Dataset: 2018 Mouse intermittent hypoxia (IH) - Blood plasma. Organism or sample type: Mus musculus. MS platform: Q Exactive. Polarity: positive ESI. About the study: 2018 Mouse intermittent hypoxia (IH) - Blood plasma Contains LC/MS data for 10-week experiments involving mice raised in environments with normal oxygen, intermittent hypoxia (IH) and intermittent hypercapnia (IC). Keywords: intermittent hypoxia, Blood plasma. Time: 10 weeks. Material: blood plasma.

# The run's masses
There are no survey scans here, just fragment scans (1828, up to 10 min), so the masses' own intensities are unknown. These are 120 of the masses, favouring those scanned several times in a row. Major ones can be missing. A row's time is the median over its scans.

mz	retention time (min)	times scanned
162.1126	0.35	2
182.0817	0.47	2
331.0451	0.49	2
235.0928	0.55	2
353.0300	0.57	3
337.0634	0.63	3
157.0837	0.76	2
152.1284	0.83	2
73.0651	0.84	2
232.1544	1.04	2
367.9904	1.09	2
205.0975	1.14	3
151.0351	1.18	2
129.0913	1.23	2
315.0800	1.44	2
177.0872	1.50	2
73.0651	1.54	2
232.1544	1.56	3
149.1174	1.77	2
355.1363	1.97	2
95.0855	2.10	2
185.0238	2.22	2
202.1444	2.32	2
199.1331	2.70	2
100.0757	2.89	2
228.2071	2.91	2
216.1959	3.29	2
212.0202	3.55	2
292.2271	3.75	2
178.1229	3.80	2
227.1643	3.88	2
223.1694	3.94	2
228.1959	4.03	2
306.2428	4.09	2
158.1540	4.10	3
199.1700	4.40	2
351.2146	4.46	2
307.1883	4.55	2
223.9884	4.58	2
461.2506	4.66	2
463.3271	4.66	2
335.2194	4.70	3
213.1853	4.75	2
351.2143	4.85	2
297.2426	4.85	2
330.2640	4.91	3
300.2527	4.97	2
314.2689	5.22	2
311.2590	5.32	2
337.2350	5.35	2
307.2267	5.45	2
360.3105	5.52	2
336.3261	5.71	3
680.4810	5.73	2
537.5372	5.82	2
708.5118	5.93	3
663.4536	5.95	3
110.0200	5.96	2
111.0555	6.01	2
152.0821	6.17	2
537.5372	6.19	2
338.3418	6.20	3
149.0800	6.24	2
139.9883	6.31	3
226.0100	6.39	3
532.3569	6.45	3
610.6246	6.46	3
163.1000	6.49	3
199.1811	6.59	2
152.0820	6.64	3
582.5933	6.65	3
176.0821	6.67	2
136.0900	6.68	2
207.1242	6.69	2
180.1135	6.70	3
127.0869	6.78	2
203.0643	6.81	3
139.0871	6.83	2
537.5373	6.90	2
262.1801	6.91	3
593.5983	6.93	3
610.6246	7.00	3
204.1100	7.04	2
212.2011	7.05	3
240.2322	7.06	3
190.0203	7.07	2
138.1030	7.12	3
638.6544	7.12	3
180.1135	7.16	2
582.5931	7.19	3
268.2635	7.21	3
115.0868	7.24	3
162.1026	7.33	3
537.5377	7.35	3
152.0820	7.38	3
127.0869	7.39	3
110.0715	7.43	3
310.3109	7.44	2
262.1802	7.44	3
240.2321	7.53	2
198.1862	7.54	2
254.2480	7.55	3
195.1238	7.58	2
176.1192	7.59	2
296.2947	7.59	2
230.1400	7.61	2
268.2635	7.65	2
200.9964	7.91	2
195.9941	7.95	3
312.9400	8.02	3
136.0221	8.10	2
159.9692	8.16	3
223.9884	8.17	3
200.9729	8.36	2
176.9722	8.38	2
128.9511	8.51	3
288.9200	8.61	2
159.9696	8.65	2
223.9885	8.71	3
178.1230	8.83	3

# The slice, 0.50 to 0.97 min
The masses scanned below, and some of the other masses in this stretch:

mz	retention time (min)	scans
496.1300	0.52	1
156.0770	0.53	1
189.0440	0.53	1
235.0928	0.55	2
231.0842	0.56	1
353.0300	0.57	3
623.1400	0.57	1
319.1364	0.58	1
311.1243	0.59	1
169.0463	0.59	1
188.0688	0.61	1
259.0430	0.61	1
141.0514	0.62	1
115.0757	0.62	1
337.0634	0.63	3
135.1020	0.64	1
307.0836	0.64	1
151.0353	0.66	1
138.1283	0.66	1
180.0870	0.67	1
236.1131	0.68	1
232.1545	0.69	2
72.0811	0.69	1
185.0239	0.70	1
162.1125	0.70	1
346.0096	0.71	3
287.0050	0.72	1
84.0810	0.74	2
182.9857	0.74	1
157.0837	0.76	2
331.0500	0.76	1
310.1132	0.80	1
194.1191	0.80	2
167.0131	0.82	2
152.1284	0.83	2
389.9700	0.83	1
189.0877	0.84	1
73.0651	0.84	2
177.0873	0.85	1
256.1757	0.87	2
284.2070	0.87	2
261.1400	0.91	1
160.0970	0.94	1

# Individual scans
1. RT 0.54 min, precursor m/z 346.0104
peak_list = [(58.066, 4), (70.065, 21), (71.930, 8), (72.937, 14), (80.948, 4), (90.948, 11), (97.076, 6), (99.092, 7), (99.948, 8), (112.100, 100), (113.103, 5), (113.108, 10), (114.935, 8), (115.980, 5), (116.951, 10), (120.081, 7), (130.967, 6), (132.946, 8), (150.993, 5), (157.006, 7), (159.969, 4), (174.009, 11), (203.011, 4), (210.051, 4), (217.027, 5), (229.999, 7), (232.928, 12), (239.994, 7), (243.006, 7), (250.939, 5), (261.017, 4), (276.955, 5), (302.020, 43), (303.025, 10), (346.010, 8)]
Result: Probably not a sample metabolite as such: iron adduct ion, FeC10H14N2O8+. Confidence 0.67.

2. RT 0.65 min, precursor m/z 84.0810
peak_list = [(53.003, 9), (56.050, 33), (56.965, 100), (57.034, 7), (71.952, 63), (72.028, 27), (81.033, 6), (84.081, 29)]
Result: Ion formula C5H10N+; adduct and structure open.

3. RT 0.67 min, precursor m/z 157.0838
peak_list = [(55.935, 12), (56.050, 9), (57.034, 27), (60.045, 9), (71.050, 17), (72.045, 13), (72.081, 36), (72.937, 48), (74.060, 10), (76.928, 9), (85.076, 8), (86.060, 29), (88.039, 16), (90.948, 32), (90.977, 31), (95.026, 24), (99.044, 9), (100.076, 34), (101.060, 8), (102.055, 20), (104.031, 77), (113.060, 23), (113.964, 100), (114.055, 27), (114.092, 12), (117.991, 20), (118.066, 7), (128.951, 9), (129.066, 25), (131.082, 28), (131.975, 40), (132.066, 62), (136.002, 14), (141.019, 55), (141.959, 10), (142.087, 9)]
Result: Ion formula C6H14NaO3+; adduct and structure open. This ion alone may not settle the call. Much of the strong signal is not assigned to this ion.

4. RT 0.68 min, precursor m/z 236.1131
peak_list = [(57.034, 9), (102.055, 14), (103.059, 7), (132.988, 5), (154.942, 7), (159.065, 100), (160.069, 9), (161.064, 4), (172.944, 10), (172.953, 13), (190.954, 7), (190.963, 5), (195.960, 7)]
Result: Likely triacetin, CC(=O)OCC(COC(C)=O)OC(C)=O (C9H14O6, [M+NH4]+). Confidence 0.89.
Possible structures for C9H14O6 [M+NH4]+ (probability): triacetin, CC(=O)OCC(COC(C)=O)OC(C)=O (89%); none of these (11%)
Fragment ions: 57.034: C3H5O+; 159.065: C7H11O4+

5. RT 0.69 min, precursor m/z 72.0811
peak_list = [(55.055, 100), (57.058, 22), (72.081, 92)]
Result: Ion formula C4H10N+; adduct and structure open. Confidence 1.00.
Fragment ions: 55.055: C4H7+; 72.081: C4H10N+ precursor

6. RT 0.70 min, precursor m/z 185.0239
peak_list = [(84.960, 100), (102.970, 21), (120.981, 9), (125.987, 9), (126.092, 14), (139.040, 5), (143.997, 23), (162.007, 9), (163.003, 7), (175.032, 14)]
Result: Probably not a sample metabolite as such: calcium adduct ion, CaC5H9N2O3+. Confidence 0.68.

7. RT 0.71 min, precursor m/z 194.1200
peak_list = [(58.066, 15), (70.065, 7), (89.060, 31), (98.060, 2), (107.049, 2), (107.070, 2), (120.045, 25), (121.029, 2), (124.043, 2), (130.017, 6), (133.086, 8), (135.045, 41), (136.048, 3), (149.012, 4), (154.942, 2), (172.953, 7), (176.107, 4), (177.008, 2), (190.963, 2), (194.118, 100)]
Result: Likely formula C11H15NO2 ([M+H]+, ion C11H16NO2+). Confidence 0.84.
Fragment ions: 58.066: C3H8N+; 70.065: C4H8N+; 98.060: C5H8NO+; 107.049: C7H7O+; 120.045: C7H6NO+; 121.029: C7H5O2+; 135.045: C8H7O2+; 176.107: C11H14NO+; 194.118: C11H16NO2+ precursor

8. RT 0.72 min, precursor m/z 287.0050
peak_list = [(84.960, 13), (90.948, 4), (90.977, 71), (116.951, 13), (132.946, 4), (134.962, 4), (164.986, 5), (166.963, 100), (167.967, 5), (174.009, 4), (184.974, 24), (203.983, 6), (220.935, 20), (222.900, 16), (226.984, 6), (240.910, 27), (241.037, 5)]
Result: Likely inorganic or metal-containing ion. Confidence 0.80.

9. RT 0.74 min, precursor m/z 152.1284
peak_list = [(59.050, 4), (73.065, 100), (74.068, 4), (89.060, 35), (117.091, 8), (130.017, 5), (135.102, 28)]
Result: Likely 2-(2-Ethoxyethoxy)ethanol, CCOCCOCCO (C6H14O3, [M+NH4]+). Confidence 0.80. Class: Organooxygen compounds.
Possible structures for C6H14O3 [M+NH4]+ (probability): 2-(2-Ethoxyethoxy)ethanol, CCOCCOCCO (80%); none of these (20%)
Fragment ions: 59.050: C3H7O+; 73.065: C4H9O+; 89.060: C4H9O2+; 117.091: C6H13O2+; 135.102: C6H15O3+

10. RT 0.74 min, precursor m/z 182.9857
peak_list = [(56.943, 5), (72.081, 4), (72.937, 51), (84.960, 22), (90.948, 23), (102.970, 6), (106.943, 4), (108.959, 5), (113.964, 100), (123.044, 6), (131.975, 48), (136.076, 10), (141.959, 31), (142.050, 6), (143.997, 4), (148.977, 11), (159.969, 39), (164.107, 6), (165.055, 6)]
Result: Likely inorganic or metal-containing ion. Confidence 0.80.

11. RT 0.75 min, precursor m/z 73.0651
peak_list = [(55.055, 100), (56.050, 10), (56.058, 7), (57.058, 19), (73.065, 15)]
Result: Ion formula C4H9O+; adduct and structure open. Confidence 0.99. Class: Organooxygen compounds. Possibly formed in the source.
Fragment ions: 55.055: C4H7+; 73.065: C4H9O+ precursor

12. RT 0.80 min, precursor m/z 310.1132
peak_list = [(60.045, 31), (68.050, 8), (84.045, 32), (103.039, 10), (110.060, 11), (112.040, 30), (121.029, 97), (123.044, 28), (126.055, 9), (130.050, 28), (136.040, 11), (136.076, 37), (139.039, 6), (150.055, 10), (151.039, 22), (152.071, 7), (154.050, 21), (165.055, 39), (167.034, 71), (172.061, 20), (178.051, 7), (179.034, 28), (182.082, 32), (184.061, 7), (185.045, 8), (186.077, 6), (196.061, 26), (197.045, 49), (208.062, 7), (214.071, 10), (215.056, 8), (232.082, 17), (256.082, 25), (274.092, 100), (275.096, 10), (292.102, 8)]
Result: [M+H]+ of C11H19NO9; probably N-acetylneuraminate, CC(=O)NC1C(O)CC(O)(C(=O)O)OC1C(O)C(O)CO or a near isomer. Confidence 0.74. Class: Organooxygen compounds.
Possible structures for C11H19NO9 [M+H]+ (probability): N-acetylneuraminate, CC(=O)NC1C(O)CC(O)(C(=O)O)OC1C(O)C(O)CO (40%); Aceneuramic acid, CC(=O)NC(C(O)CC(=O)C(=O)O)C(O)C(O)C(O)CO (6%); none of these (54%)
Fragment ions: 60.045: C2H6NO+; 68.050: C4H6N+; 84.045: C4H6NO+; 103.039: C4H7O3+; 110.060: C6H8NO+; 112.040: C5H6NO2+; 121.029: C7H5O2+; 123.044: C7H7O2+; 126.055: C6H8NO2+; 130.050: C5H8NO3+; 136.040: C7H6NO2+; 136.076: C8H10NO+; 139.039: C7H7O3+; 150.055: C8H8NO2+; 151.039: C8H7O3+; 152.071: C8H10NO2+; 154.050: C7H8NO3+; 165.055: C9H9O3+; 167.034: C8H7O4+; 172.061: C7H10NO4+; 178.051: C9H8NO3+; 179.034: C9H7O4+; 182.082: C9H12NO3+; 184.061: C8H10NO4+; 185.045: C8H9O5+; 186.077: C8H12NO4+; 196.061: C9H10NO4+; 197.045: C9H9O5+; 208.062: C10H10NO4+; 214.071: C9H12NO5+; 215.056: C9H11O6+; 232.082: C9H14NO6+; 256.082: C11H14NO6+; 274.092: C11H16NO7+; 292.102: C11H18NO8+

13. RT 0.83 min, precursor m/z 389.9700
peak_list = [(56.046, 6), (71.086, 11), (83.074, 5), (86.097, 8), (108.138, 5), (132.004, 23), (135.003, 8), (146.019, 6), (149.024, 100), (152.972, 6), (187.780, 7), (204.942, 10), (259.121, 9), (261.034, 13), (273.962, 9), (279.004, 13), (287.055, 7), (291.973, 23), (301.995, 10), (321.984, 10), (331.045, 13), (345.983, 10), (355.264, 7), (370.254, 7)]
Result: By mass alone: 86.097 C5H12N+, 71.086 C5H11+. No confident formula. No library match.

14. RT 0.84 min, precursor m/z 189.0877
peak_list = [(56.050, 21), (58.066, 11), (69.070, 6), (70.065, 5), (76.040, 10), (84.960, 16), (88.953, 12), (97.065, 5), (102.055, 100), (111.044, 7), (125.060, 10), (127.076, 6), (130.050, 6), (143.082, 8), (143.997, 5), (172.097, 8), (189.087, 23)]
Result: Ion formula C7H13N2O4+; adduct and structure open. Confidence 0.97. Class: Carboxylic acids and derivatives.
Fragment ions: 56.050: C3H6N+; 58.066: C3H8N+; 69.070: C5H9+; 70.065: C4H8N+; 76.040: C2H6NO2+; 97.065: C6H9O+; 102.055: C4H8NO2+; 111.044: C6H7O2+; 130.050: C5H8NO3+; 143.082: C6H11N2O2+; 189.087: C7H13N2O4+ precursor

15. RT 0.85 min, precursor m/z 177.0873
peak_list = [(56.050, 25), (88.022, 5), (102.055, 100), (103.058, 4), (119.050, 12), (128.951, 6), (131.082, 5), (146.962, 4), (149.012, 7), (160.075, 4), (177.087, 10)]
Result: Likely formula C6H12N2O4 ([M+H]+, ion C6H13N2O4+). Confidence 0.91. Class: Carboxylic acids and derivatives. This scan alone may not settle the call.
Possible structures for C6H12N2O4 [M+H]+ (probability): Ethylenediaminediacetic acid, O=C(O)CNCCNCC(=O)O (41%); 2-amino-3-(carboxymethylamino)butanoic acid, CC(NCC(=O)O)C(N)C(=O)O (23%); 2-amino-4-(2-aminoacetyl)oxybutanoic acid, NCC(=O)OCCC(N)C(=O)O (5%); none of these (31%)
Fragment ions: 56.050: C3H6N+; 102.055: C4H8NO2+; 131.082: C5H11N2O2+; 177.087: C6H13N2O4+ precursor

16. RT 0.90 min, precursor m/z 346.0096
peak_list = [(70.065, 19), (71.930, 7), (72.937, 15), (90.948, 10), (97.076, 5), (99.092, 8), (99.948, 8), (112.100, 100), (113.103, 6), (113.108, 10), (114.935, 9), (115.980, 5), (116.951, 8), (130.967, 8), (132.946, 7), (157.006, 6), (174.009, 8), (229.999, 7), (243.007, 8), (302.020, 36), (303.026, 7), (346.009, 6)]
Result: Probably not a sample metabolite as such: iron adduct ion, FeC10H14N2O8+. Confidence 0.67.

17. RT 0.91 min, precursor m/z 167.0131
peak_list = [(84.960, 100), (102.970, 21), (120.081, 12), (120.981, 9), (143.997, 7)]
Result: Probably not a sample metabolite as such: calcium adduct ion, CaC5H7N2O2+. Confidence 0.86.

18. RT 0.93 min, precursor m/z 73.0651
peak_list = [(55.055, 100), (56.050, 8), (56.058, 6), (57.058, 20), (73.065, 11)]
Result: Ion formula C4H9O+; adduct and structure open. Confidence 0.99. Class: Organooxygen compounds. Possibly formed in the source.
Fragment ions: 55.055: C4H7+; 73.065: C4H9O+ precursor

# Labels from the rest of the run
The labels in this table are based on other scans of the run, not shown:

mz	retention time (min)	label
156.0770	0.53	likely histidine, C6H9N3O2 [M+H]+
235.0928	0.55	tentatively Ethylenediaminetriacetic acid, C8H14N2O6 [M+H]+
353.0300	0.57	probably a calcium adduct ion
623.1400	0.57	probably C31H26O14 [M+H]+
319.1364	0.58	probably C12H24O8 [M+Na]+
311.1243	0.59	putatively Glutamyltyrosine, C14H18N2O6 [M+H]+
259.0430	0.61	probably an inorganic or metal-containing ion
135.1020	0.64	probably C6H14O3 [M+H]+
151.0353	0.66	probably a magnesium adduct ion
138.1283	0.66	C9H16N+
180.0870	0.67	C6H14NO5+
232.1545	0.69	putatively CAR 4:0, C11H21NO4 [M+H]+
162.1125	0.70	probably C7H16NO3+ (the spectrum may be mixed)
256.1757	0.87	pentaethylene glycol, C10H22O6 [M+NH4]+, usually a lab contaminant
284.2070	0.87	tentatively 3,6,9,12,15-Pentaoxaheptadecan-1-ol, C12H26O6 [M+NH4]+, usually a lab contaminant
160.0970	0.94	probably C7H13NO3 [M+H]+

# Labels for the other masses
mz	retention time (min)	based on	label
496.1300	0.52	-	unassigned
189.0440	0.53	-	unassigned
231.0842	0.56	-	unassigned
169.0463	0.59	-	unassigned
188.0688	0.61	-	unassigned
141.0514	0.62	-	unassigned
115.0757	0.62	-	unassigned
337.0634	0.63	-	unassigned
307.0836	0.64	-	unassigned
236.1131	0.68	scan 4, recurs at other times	likely triacetin, C9H14O6 [M+NH4]+ (perhaps background, or a peak's tail)
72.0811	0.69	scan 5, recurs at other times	C4H10N+ (perhaps background, or a peak's tail)
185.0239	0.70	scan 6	probably a calcium adduct ion
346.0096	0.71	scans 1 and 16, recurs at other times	probably an iron adduct ion (perhaps background, or a peak's tail)
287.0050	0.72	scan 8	probably an inorganic or metal-containing ion
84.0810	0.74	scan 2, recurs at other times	probably C5H10N+ (perhaps background, or a peak's tail)
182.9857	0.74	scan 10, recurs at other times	probably an inorganic or metal-containing ion (perhaps background, or a peak's tail)
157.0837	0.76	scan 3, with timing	probably [M+Na]+ of the molecule that gives 152.1284 (likely 2-(2-Ethoxyethoxy)ethanol), usually a lab contaminant
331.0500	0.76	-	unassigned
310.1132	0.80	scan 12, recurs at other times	likely N-acetylneuraminate or an isomer, C11H19NO9 [M+H]+ (perhaps background, or a peak's tail)
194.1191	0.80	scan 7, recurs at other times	probably C11H15NO2 [M+H]+ (perhaps background, or a peak's tail)
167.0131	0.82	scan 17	probably a calcium adduct ion
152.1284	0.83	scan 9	likely 2-(2-Ethoxyethoxy)ethanol, C6H14O3 [M+NH4]+, usually a lab contaminant
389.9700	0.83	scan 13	unassigned
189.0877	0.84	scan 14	C7H13N2O4+
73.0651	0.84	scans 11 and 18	C4H9O+
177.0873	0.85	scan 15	probably C6H12N2O4 [M+H]+
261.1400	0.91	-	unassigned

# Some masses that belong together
- At 0.83 min, 2 masses probably come from one molecule, likely 2-(2-Ethoxyethoxy)ethanol (C6H14O3), usually a lab contaminant: 152.1284 [M+NH4]+ and 157.0837 [M+Na]+.